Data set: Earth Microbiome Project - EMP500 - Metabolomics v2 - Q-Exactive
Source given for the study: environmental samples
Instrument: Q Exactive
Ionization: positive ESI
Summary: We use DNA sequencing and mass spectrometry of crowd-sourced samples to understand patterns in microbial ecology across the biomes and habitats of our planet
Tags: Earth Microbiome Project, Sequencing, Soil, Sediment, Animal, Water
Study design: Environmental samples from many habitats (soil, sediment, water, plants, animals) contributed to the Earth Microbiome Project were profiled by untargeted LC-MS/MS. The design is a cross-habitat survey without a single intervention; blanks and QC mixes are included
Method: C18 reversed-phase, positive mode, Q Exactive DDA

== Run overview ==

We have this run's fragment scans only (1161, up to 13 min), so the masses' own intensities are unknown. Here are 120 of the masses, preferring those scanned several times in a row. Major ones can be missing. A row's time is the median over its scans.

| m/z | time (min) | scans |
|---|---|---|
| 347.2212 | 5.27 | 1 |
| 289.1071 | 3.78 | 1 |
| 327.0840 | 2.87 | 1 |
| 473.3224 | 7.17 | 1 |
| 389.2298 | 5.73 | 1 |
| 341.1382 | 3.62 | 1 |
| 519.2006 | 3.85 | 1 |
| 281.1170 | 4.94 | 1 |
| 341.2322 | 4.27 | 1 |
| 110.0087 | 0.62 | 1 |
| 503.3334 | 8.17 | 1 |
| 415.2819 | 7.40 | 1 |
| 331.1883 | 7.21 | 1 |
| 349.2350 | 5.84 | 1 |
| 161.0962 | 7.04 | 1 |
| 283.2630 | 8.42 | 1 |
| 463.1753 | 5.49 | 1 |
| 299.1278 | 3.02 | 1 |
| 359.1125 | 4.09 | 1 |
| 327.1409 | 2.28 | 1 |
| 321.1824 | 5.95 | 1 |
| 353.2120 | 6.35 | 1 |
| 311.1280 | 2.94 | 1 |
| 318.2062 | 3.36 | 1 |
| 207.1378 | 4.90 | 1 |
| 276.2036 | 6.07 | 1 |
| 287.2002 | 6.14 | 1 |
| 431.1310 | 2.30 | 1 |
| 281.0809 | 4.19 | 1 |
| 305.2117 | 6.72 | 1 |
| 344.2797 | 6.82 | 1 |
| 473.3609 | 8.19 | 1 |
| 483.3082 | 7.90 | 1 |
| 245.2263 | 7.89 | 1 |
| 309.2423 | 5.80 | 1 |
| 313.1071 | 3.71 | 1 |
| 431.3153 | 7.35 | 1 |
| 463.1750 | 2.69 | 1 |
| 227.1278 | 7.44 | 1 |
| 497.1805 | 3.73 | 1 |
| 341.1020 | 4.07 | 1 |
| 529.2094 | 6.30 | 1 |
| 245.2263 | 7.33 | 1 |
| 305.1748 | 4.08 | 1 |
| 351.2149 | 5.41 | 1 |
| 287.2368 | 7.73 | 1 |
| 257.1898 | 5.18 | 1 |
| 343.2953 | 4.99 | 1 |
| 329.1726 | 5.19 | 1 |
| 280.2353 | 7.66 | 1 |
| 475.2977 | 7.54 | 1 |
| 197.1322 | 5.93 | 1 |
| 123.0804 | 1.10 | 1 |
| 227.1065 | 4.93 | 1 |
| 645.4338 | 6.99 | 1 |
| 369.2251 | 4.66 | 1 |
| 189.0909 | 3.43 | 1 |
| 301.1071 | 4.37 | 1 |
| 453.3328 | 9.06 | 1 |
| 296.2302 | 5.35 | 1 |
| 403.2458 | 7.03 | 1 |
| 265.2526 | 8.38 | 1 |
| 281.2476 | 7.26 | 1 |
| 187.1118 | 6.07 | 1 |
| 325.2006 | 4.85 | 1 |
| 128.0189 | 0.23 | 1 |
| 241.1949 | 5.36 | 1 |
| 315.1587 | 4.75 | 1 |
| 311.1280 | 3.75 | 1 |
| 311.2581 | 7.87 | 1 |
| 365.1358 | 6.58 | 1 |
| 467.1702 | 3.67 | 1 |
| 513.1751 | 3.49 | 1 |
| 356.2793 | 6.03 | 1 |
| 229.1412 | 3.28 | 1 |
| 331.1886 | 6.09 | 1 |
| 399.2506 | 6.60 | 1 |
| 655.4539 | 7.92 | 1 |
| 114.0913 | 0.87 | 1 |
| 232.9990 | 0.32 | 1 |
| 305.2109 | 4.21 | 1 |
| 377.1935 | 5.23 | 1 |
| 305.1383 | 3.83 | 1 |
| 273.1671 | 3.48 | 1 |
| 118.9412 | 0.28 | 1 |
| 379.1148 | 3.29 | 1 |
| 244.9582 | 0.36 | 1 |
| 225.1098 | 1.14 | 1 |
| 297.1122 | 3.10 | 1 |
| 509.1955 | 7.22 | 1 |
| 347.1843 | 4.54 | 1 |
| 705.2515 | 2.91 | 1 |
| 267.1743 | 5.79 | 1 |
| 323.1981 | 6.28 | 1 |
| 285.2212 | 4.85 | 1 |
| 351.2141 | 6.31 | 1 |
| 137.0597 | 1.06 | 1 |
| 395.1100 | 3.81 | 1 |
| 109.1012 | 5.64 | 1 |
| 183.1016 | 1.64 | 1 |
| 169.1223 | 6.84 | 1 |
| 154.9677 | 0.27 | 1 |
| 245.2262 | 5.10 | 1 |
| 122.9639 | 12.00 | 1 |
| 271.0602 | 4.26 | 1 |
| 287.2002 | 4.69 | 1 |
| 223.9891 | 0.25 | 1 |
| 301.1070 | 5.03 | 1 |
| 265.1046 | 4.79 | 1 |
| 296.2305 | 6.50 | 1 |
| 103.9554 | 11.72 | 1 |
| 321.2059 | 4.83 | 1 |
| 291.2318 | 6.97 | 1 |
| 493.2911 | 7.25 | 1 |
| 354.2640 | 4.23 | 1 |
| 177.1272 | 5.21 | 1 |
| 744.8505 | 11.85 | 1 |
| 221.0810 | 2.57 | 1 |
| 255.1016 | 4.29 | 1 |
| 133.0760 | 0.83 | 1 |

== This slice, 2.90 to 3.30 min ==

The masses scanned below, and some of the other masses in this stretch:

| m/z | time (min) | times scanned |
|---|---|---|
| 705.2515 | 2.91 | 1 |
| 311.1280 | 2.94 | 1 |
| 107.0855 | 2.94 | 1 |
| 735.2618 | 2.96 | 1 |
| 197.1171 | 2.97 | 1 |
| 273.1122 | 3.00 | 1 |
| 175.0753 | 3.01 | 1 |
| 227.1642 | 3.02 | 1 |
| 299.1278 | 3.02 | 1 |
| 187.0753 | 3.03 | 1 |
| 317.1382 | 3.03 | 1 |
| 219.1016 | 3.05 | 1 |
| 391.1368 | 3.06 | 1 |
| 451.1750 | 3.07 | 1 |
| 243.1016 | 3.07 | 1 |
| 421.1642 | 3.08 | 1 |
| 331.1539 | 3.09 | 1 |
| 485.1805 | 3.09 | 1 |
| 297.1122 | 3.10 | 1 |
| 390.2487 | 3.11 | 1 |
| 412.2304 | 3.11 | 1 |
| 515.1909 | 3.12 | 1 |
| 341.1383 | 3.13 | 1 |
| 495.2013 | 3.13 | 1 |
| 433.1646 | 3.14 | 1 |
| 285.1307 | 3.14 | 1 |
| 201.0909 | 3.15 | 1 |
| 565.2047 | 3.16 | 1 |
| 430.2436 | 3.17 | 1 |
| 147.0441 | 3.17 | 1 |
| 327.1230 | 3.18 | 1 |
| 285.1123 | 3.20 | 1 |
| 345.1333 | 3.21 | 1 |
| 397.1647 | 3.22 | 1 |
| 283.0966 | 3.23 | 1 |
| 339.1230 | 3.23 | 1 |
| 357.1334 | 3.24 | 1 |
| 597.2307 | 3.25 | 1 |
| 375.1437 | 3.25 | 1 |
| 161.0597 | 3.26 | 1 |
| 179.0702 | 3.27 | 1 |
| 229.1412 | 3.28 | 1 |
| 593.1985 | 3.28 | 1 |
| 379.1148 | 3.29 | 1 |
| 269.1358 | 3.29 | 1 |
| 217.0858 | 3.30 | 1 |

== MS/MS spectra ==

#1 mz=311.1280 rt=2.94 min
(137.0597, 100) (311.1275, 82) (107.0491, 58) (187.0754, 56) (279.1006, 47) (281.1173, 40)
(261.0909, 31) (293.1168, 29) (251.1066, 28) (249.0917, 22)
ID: The ion is C19H19O4+.
Assigned peaks: 107.0491: C7H7O+; 137.0597: C8H9O2+; 187.0754: C12H11O2+; 249.0917: C17H13O2+ (loss of C2H6O2); 251.1066: C17H15O2+ (loss of C2H4O2); 261.0909: C18H13O2+; 279.1006: C18H15O3+ (loss of CH4O); 281.1173: C18H17O3+ (loss of CH2O); 293.1168: C19H17O3+ (loss of H2O); 311.1275: C19H19O4+ precursor

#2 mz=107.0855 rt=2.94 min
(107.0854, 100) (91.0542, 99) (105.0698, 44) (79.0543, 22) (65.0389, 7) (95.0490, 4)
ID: The ion is C8H11+. Possibly formed in the source.
Assigned peaks: 65.0389: C5H5+ (loss of C3H6); 79.0543: C6H7+ (loss of C2H4); 91.0542: C7H7+ (loss of CH4); 107.0854: C8H11+ precursor

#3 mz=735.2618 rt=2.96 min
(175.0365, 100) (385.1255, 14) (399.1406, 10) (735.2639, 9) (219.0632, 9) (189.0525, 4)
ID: Tentative composition C37H44NaO14+.
Assigned peaks: 175.0365: C8H8NaO3+; 189.0525: C9H10NaO3+; 219.0632: C10H12NaO4+; 385.1255: C19H22NaO7+; 399.1406: C20H24NaO7+; 735.2639: C37H44NaO14+ precursor
Ranked candidates for C37H44O14 [M+Na]+: COc1cc(C(O)C(CO)Oc2ccc(C(O)C(CO)Oc3ccc(C(O)C(CO)c4ccc(O)c(OC)c4)cc3OC)cc2OC)ccc1O, p=0.13; none of these, p=0.87

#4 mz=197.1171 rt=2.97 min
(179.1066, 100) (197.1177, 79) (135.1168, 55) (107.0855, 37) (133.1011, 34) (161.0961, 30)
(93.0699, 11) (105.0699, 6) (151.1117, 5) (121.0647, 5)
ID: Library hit: Loliolide; C11H16O3; [M+H]+; CC1(C)CC(O)CC2(C)OC(=O)C=C12.
Assigned peaks: 93.0699: C7H9+; 105.0699: C8H9+ (loss of C3H8O3); 107.0855: C8H11+ (loss of C3H6O3); 121.0647: C8H9O+ (loss of C3H8O2); 133.1011: C10H13+ (loss of CH2O2 + H2O); 135.1168: C10H15+ (loss of CH2O3); 151.1117: C10H15O+ (loss of CH2O2); 161.0961: C11H13O+ (loss of 2 H2O); 179.1066: C11H15O2+ (loss of H2O); 197.1177: C11H17O3+ precursor

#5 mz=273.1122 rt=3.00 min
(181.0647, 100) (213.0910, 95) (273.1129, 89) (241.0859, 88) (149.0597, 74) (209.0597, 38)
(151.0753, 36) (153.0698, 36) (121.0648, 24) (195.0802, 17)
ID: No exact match. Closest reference: Rhapontigenin, COc1ccc(C=Cc2cc(O)cc(O)c2)cc1O ([M+H]+ 259.0965), shifted by +14.0157 (+CH2). Likely C16H16O4, observed as [M+H]+. Likely change: one more CH2 (methylated form or homolog). Treat the relationship as a lead only.
Assigned peaks: 121.0648: C8H9O+; 149.0597: C9H9O2+; 151.0753: C9H11O2+; 153.0698: C12H9+; 181.0647: C13H9O+ (loss of C3H8O3); 195.0802: C14H11O+ (loss of C2H6O3); 209.0597: C14H9O2+; 213.0910: C14H13O2+ (loss of C2H4O2); 241.0859: C15H13O3+ (loss of CH4O); 273.1129: C16H17O4+ precursor

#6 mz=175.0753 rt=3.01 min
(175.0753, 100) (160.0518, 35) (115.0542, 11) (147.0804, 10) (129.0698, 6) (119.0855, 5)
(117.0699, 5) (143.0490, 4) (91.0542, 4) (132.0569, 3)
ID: The ion is C11H11O2+.
Assigned peaks: 91.0542: C7H7+ (loss of C4H4O2); 115.0542: C9H7+ (loss of C2H4O2); 117.0699: C9H9+ (loss of C2H2O2); 119.0855: C9H11+ (loss of C2O2); 129.0698: C10H9+ (loss of CH2O2); 143.0490: C10H7O+ (loss of CH4O); 147.0804: C10H11O+ (loss of CO); 160.0518: C10H8O2+•; 175.0753: C11H11O2+ precursor

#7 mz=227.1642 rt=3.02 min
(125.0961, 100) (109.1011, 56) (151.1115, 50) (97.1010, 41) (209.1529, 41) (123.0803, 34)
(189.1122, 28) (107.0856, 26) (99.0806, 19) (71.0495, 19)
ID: The ion is C13H23O3+.
Assigned peaks: 71.0495: C4H7O+; 97.1010: C7H13+; 99.0806: C6H11O+; 107.0856: C8H11+; 109.1011: C8H13+; 123.0803: C8H11O+; 125.0961: C8H13O+; 151.1115: C10H15O+ (loss of C3H8O2); 209.1529: C13H21O2+ (loss of H2O)

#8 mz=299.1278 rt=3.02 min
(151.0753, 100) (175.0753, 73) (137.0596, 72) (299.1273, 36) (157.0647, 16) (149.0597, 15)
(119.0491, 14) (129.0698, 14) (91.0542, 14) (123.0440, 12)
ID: The ion is C18H19O4+.
Assigned peaks: 91.0542: C7H7+; 119.0491: C8H7O+; 123.0440: C7H7O2+; 129.0698: C10H9+; 137.0596: C8H9O2+; 149.0597: C9H9O2+; 151.0753: C9H11O2+; 157.0647: C11H9O+; 175.0753: C11H11O2+; 299.1273: C18H19O4+ precursor

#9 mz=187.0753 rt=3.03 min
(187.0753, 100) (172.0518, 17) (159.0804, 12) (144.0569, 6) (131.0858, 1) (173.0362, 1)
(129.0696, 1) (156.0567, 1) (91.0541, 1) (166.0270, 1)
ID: The ion is C12H11O2+.
Assigned peaks: 91.0541: C7H7+ (loss of C5H4O2); 129.0696: C10H9+ (loss of C2H2O2); 131.0858: C10H11+ (loss of C2O2); 144.0569: C10H8O+•; 159.0804: C11H11O+ (loss of CO); 172.0518: C11H8O2+•; 187.0753: C12H11O2+ precursor

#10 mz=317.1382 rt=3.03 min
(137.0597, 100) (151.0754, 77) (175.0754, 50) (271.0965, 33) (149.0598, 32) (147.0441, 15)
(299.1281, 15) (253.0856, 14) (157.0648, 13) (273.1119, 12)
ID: Likely formula C18H20O5 ([M+H]+, ion C18H21O5+).
Assigned peaks: 137.0597: C8H9O2+; 147.0441: C9H7O2+; 149.0598: C9H9O2+; 151.0754: C9H11O2+; 157.0648: C11H9O+; 175.0754: C11H11O2+; 253.0856: C16H13O3+; 271.0965: C16H15O4+ (loss of C2H6O); 273.1119: C16H17O4+ (loss of C2H4O); 299.1281: C18H19O4+ (loss of H2O)

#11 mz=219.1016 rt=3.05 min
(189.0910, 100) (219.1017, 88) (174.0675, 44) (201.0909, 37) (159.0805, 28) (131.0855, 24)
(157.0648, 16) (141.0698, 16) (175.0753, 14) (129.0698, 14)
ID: The ion is C13H15O3+. Possibly formed in the source.
Assigned peaks: 129.0698: C10H9+ (loss of C3H6O3); 131.0855: C10H11+ (loss of C3H4O3); 141.0698: C11H9+ (loss of C2H6O3); 157.0648: C11H9O+ (loss of C2H6O2); 159.0805: C11H11O+ (loss of C2H4O2); 174.0675: C11H10O2+•; 175.0753: C11H11O2+ (loss of C2H4O); 189.0910: C12H13O2+ (loss of CH2O); 201.0909: C13H13O2+ (loss of H2O); 219.1017: C13H15O3+ precursor

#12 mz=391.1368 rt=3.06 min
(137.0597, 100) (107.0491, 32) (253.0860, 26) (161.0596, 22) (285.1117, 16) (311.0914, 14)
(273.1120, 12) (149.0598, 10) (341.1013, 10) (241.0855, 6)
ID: Likely formula C20H22O8 ([M+H]+, ion C20H23O8+).
Assigned peaks: 107.0491: C7H7O+; 137.0597: C8H9O2+; 149.0598: C9H9O2+; 161.0596: C10H9O2+; 241.0855: C15H13O3+; 253.0860: C16H13O3+; 273.1120: C16H17O4+; 285.1117: C17H17O4+; 311.0914: C18H15O5+; 341.1013: C19H17O6+
Ranked candidates for C20H22O8 [M+H]+: COc1cc(C2Oc3c(OC)cc(C(=O)C(O)CO)cc3C2CO)ccc1O, p=0.14; none of these, p=0.86

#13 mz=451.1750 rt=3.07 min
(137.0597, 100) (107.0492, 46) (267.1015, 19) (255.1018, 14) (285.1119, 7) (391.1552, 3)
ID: The ion is C26H27O7+.
Assigned peaks: 107.0492: C7H7O+; 137.0597: C8H9O2+; 255.1018: C16H15O3+; 267.1015: C17H15O3+; 285.1119: C17H17O4+

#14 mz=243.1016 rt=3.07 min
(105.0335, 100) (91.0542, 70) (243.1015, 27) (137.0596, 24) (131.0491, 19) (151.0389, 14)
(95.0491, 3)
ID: The ion is C15H15O3+.
Assigned peaks: 91.0542: C7H7+; 105.0335: C7H5O+; 131.0491: C9H7O+; 137.0596: C8H9O2+; 151.0389: C8H7O3+ (loss of C7H8); 243.1015: C15H15O3+ precursor

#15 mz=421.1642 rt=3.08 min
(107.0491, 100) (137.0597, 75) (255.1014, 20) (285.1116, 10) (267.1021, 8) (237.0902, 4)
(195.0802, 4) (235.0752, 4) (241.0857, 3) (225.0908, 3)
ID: The ion is C25H25O6+.
Assigned peaks: 107.0491: C7H7O+; 137.0597: C8H9O2+; 237.0902: C16H13O2+; 255.1014: C16H15O3+; 267.1021: C17H15O3+; 285.1116: C17H17O4+

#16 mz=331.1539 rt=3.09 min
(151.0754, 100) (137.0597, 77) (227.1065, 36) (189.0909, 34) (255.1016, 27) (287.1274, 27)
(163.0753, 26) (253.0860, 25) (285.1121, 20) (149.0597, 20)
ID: The ion is C19H23O5+.
Assigned peaks: 137.0597: C8H9O2+; 149.0597: C9H9O2+; 151.0754: C9H11O2+; 163.0753: C10H11O2+; 189.0909: C12H13O2+; 227.1065: C15H15O2+; 253.0860: C16H13O3+; 255.1016: C16H15O3+ (loss of C3H8O2); 285.1121: C17H17O4+ (loss of C2H6O); 287.1274: C17H19O4+ (loss of C2H4O)

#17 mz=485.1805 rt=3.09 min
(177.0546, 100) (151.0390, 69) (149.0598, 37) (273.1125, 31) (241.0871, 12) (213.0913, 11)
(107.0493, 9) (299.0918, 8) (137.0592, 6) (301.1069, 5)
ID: Tentative composition C26H29O9+.
Assigned peaks: 107.0493: C7H7O+; 137.0592: C8H9O2+; 149.0598: C9H9O2+; 151.0390: C8H7O3+; 177.0546: C10H9O3+; 213.0913: C14H13O2+; 273.1125: C16H17O4+; 299.0918: C17H15O5+; 301.1069: C17H17O5+

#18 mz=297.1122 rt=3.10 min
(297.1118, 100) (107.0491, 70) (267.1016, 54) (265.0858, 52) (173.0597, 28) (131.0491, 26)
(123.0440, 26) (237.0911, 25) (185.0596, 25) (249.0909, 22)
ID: The ion is C18H17O4+.
Assigned peaks: 107.0491: C7H7O+; 123.0440: C7H7O2+; 131.0491: C9H7O+; 173.0597: C11H9O2+; 185.0596: C12H9O2+; 237.0911: C16H13O2+ (loss of C2H4O2); 249.0909: C17H13O2+ (loss of CH4O2); 265.0858: C17H13O3+ (loss of CH4O); 267.1016: C17H15O3+ (loss of CH2O); 297.1118: C18H17O4+ precursor

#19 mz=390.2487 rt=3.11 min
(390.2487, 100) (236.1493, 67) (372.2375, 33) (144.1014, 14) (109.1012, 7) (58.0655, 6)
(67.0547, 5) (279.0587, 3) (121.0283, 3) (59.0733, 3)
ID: Formula C19H35NO7 ([M+H]+), rings plus double bonds: 3. No structure assigned.
Assigned peaks: 58.0655: C3H8N+; 67.0547: C5H7+; 109.1012: C8H13+; 121.0283: C7H5O2+; 144.1014: C7H14NO2+; 236.1493: C10H22NO5+; 372.2375: C19H34NO6+ (loss of H2O); 390.2487: C19H36NO7+ precursor

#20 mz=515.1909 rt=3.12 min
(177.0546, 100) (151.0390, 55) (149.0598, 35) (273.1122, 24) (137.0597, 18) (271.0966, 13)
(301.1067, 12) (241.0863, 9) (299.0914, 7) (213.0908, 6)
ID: Tentative composition C27H31O10+.
Assigned peaks: 137.0597: C8H9O2+; 149.0598: C9H9O2+; 151.0390: C8H7O3+; 177.0546: C10H9O3+; 213.0908: C14H13O2+; 241.0863: C15H13O3+; 271.0966: C16H15O4+; 273.1122: C16H17O4+; 299.0914: C17H15O5+; 301.1067: C17H17O5+

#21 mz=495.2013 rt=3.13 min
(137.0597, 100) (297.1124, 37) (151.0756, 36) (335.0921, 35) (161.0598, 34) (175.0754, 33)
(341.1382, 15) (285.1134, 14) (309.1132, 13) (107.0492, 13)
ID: Tentative composition C28H31O8+.
Assigned peaks: 107.0492: C7H7O+; 137.0597: C8H9O2+; 151.0756: C9H11O2+; 161.0598: C10H9O2+; 175.0754: C11H11O2+; 297.1124: C18H17O4+; 335.0921: C20H15O5+; 341.1382: C20H21O5+

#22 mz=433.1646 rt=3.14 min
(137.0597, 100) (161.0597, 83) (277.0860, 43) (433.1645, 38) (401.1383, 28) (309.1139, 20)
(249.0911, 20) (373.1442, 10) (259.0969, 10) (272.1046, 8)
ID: The ion is C26H25O6+.
Assigned peaks: 137.0597: C8H9O2+; 161.0597: C10H9O2+; 249.0911: C17H13O2+; 259.0969: C15H15O4+; 277.0860: C18H13O3+; 373.1442: C24H21O4+ (loss of C2H4O2); 401.1383: C25H21O5+ (loss of CH4O); 433.1645: C26H25O6+ precursor

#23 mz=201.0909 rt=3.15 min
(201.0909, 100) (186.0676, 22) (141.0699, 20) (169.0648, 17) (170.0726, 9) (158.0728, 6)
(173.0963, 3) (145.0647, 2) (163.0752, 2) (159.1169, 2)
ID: The ion is C13H13O2+.
Assigned peaks: 141.0699: C11H9+ (loss of C2H4O2); 145.0647: C10H9O+ (loss of C3H4O); 158.0728: C11H10O+•; 163.0752: C10H11O2+ (loss of C3H2); 169.0648: C12H9O+ (loss of CH4O); 170.0726: C12H10O+•; 173.0963: C12H13O+ (loss of CO); 186.0676: C12H10O2+•; 201.0909: C13H13O2+ precursor

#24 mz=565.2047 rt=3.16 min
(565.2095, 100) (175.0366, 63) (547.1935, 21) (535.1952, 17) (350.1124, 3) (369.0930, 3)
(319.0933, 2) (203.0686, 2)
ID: Neutral losses: H2O to 547.1935, CH2O to 535.1952.

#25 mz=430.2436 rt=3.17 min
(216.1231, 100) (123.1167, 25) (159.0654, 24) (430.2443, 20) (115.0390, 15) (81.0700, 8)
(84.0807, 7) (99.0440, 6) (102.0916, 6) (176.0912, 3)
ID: The ion is C21H36NO8+. Class: Carboxylic acids and derivatives.
Assigned peaks: 81.0700: C6H9+; 84.0807: C5H10N+; 99.0440: C5H7O2+; 102.0916: C5H12NO+; 115.0390: C5H7O3+; 123.1167: C9H15+; 159.0654: C7H11O4+; 216.1231: C10H18NO4+; 430.2443: C21H36NO8+ precursor

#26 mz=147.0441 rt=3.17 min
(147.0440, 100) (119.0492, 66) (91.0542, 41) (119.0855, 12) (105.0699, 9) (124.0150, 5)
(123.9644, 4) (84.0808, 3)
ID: The ion is C9H7O2+.
Assigned peaks: 91.0542: C7H7+ (loss of C2O2); 119.0492: C8H7O+ (loss of CO); 147.0440: C9H7O2+ precursor

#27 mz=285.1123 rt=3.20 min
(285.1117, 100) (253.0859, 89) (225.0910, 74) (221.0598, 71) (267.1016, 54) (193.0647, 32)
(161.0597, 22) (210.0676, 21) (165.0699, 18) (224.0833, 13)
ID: Tentatively guaiacyl chalcone, COc1cc(C=CC(O)c2ccc(O)c(OC)c2)ccc1O (C17H18O5, [M+H-H2O]+).
Assigned peaks: 161.0597: C10H9O2+; 165.0699: C13H9+; 193.0647: C14H9O+ (loss of C3H8O3); 210.0676: C14H10O2+•; 221.0598: C15H9O2+; 224.0833: C15H12O2+•; 225.0910: C15H13O2+ (loss of C2H4O2); 253.0859: C16H13O3+ (loss of CH4O); 267.1016: C17H15O3+ (loss of H2O); 285.1117: C17H17O4+ precursor
Ranked candidates for C17H18O5 [M+H-H2O]+: guaiacyl chalcone, COc1cc(C=CC(O)c2ccc(O)c(OC)c2)ccc1O, p=0.64; none of these, p=0.36

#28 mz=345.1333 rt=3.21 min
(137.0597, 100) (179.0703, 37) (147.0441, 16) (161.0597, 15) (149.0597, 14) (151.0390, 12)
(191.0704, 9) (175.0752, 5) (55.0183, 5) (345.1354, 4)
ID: The ion is C19H21O6+.
Assigned peaks: 55.0183: C3H3O+; 137.0597: C8H9O2+; 147.0441: C9H7O2+; 149.0597: C9H9O2+; 151.0390: C8H7O3+; 161.0597: C10H9O2+; 175.0752: C11H11O2+; 179.0703: C10H11O3+; 191.0704: C11H11O3+; 345.1354: C19H21O6+ precursor

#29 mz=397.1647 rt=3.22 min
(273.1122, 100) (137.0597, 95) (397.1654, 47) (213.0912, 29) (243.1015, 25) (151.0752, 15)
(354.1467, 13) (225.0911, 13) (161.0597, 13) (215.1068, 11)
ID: The ion is C23H25O6+.
Assigned peaks: 137.0597: C8H9O2+; 151.0752: C9H11O2+; 161.0597: C10H9O2+; 213.0912: C14H13O2+; 215.1068: C14H15O2+; 225.0911: C15H13O2+; 243.1015: C15H15O3+; 273.1122: C16H17O4+; 354.1467: C21H22O5+•; 397.1654: C23H25O6+ precursor

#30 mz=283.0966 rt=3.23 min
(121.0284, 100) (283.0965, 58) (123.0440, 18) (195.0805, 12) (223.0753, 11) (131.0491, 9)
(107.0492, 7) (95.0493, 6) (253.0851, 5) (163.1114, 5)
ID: The ion is C17H15O4+.
Assigned peaks: 95.0493: C6H7O+; 107.0492: C7H7O+; 121.0284: C7H5O2+; 123.0440: C7H7O2+; 131.0491: C9H7O+; 195.0805: C14H11O+ (loss of C3H4O3); 223.0753: C15H11O2+ (loss of C2H4O2); 253.0851: C16H13O3+ (loss of CH2O); 283.0965: C17H15O4+ precursor

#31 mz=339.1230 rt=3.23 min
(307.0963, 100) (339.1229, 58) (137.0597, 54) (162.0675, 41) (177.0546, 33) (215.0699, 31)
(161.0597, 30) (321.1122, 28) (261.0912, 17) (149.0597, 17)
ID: The ion is C20H19O5+.
Assigned peaks: 137.0597: C8H9O2+; 149.0597: C9H9O2+; 161.0597: C10H9O2+; 162.0675: C10H10O2+•; 177.0546: C10H9O3+; 215.0699: C13H11O3+; 261.0912: C18H13O2+ (loss of C2H6O3); 307.0963: C19H15O4+ (loss of CH4O); 321.1122: C20H17O4+ (loss of H2O); 339.1229: C20H19O5+ precursor

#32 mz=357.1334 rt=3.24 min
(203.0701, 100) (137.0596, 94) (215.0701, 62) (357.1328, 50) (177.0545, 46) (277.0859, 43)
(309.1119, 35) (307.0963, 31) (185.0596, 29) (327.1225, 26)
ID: The ion is C20H21O6+.
Assigned peaks: 137.0596: C8H9O2+; 177.0545: C10H9O3+; 185.0596: C12H9O2+; 203.0701: C12H11O3+; 215.0701: C13H11O3+; 277.0859: C18H13O3+; 307.0963: C19H15O4+; 309.1119: C19H17O4+ (loss of CH4O2); 327.1225: C19H19O5+ (loss of CH2O); 357.1328: C20H21O6+ precursor

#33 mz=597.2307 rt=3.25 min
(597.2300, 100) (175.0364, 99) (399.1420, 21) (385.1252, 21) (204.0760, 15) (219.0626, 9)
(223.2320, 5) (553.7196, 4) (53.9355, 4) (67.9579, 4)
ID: Tentatively COc1cc(C(O)C(CO)Oc2ccc(C(O)C(CO)Oc3ccc(CCCO)cc3OC)cc2OC)ccc1O or a related isomer (C30H38O11, [M+Na]+). Class: Dibenzylbutane lignans.
Assigned peaks: 175.0364: C8H8NaO3+; 204.0760: C10H13NaO3+•; 219.0626: C10H12NaO4+; 385.1252: C19H22NaO7+; 399.1420: C20H24NaO7+; 597.2300: C30H38NaO11+ precursor
Ranked candidates for C30H38O11 [M+Na]+: COc1cc(C(O)C(CO)Oc2ccc(C(O)C(CO)Oc3ccc(CCCO)cc3OC)cc2OC)ccc1O, p=0.33; none of these, p=0.67

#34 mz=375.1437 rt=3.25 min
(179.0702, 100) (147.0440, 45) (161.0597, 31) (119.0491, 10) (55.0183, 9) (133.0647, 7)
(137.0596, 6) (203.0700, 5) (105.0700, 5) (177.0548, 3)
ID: Likely formula C20H22O7 ([M+H]+, ion C20H23O7+).
Assigned peaks: 55.0183: C3H3O+; 105.0700: C8H9+; 119.0491: C8H7O+; 133.0647: C9H9O+; 137.0596: C8H9O2+; 147.0440: C9H7O2+; 161.0597: C10H9O2+; 179.0702: C10H11O3+; 203.0700: C12H11O3+
Ranked candidates for C20H22O7 [M+H]+: Erythro-Guaiacylglycerol-beta-coniferyl aldehyde ether, COc1cc(C(O)C(CO)Oc2ccc(C=CC=O)cc2OC)ccc1O, p=0.21; COc1cc(C(O)C(O)COc2ccc(C=CC=O)cc2OC)ccc1O, p=0.12; none of these, p=0.67

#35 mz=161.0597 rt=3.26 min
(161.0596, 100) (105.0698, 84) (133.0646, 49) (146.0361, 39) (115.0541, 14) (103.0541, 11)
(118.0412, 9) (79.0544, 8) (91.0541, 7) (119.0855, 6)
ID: The ion is C10H9O2+. Class: Cinnamic acids and derivatives.
Assigned peaks: 79.0544: C6H7+ (loss of C4H2O2); 91.0541: C7H7+ (loss of C3H2O2); 103.0541: C8H7+ (loss of C2H2O2); 105.0698: C8H9+ (loss of C2O2); 115.0541: C9H7+ (loss of CH2O2); 118.0412: C8H6O+•; 133.0646: C9H9O+ (loss of CO); 146.0361: C9H6O2+•; 161.0596: C10H9O2+ precursor

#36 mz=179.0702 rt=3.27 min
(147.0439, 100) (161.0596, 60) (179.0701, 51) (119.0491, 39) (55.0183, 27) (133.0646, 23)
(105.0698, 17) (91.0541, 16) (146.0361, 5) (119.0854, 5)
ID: Putatively Coniferyl aldehyde (C10H10O3, [M+H]+): COc1cc(C=CC=O)ccc1O. (Phenols).
Assigned peaks: 55.0183: C3H3O+; 91.0541: C7H7+ benzyl/tropylium; 105.0698: C8H9+ (loss of C2H2O3); 119.0491: C8H7O+ (loss of C2H4O2); 133.0646: C9H9O+ (loss of CH2O2); 147.0439: C9H7O2+ coumaroyl acylium; 161.0596: C10H9O2+ (loss of H2O); 179.0701: C10H11O3+ precursor

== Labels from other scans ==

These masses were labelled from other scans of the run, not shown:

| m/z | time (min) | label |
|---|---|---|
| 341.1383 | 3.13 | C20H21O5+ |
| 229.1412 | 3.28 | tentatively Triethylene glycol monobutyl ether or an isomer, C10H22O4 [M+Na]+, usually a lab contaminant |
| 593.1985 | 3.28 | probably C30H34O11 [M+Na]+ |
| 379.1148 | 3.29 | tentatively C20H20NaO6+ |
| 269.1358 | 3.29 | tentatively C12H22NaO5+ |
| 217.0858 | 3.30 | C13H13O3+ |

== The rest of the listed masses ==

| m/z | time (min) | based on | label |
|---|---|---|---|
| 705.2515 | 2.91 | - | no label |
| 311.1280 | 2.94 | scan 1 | C19H19O4+ |
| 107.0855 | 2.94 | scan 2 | C8H11+ |
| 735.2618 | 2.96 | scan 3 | tentatively C37H44NaO14+ |
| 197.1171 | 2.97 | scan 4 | putatively Loliolide, C11H16O3 [M+H]+ |
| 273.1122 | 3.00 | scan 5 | probably C16H16O4 [M+H]+ |
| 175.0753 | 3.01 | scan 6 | C11H11O2+ |
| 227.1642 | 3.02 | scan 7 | C13H23O3+ |
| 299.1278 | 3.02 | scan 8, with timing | probably [M+H-H2O]+ of the molecule that gives 317.1382 (C18H20O5) |
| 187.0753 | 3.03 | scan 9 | C12H11O2+ |
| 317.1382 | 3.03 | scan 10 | probably C18H20O5 [M+H]+ |
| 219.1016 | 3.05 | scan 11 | C13H15O3+ |
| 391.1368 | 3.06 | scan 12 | probably C20H22O8 [M+H]+ |
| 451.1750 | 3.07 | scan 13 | C26H27O7+ |
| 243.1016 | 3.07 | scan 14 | C15H15O3+ |
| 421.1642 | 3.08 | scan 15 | C25H25O6+ |
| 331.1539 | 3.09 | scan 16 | C19H23O5+ |
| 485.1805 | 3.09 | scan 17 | tentatively C26H29O9+ |
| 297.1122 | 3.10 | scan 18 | C18H17O4+ |
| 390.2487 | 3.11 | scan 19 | probably C19H35NO7 [M+H]+ |
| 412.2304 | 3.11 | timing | probably [M+Na]+ of the molecule that gives 390.2487 (C19H35NO7) |
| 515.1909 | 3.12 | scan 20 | tentatively C27H31O10+ |
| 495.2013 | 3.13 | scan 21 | tentatively C28H31O8+ |
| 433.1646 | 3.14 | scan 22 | C26H25O6+ |
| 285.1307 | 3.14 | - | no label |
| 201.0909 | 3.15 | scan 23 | C13H13O2+ |
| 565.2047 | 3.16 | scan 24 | no label |
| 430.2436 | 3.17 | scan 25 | C21H36NO8+ |
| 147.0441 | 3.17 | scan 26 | C9H7O2+ |
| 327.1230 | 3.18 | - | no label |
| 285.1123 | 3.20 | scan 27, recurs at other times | tentatively guaiacyl chalcone, C17H18O5 [M+H-H2O]+ (perhaps background, or a peak's tail) |
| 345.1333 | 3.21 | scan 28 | C19H21O6+ |
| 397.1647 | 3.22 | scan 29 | C23H25O6+ |
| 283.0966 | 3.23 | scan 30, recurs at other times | C17H15O4+ (perhaps background, or a peak's tail) |
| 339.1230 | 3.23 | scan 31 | C20H19O5+ |
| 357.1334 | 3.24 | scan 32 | C20H21O6+ |
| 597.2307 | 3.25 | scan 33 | tentatively COc1cc(C(O)C(CO)Oc2ccc(C(O)C(CO)Oc3ccc(CCCO)cc3OC)cc2OC)ccc1O or an isomer, C30H38O11 [M+Na]+ |
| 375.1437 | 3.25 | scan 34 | probably C20H22O7 [M+H]+ |
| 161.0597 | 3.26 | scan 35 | C10H9O2+ |
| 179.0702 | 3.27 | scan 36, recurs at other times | putatively Coniferyl aldehyde, C10H10O3 [M+H]+ (perhaps background, or a peak's tail) |

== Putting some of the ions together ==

- At 3.03 min, 2 masses probably come from one molecule, C18H20O5: 317.1382 [M+H]+ and 299.1278 [M+H-H2O]+.
- At 3.11 min, 2 masses probably come from one molecule, C19H35NO7: 390.2487 [M+H]+ and 412.2304 [M+Na]+.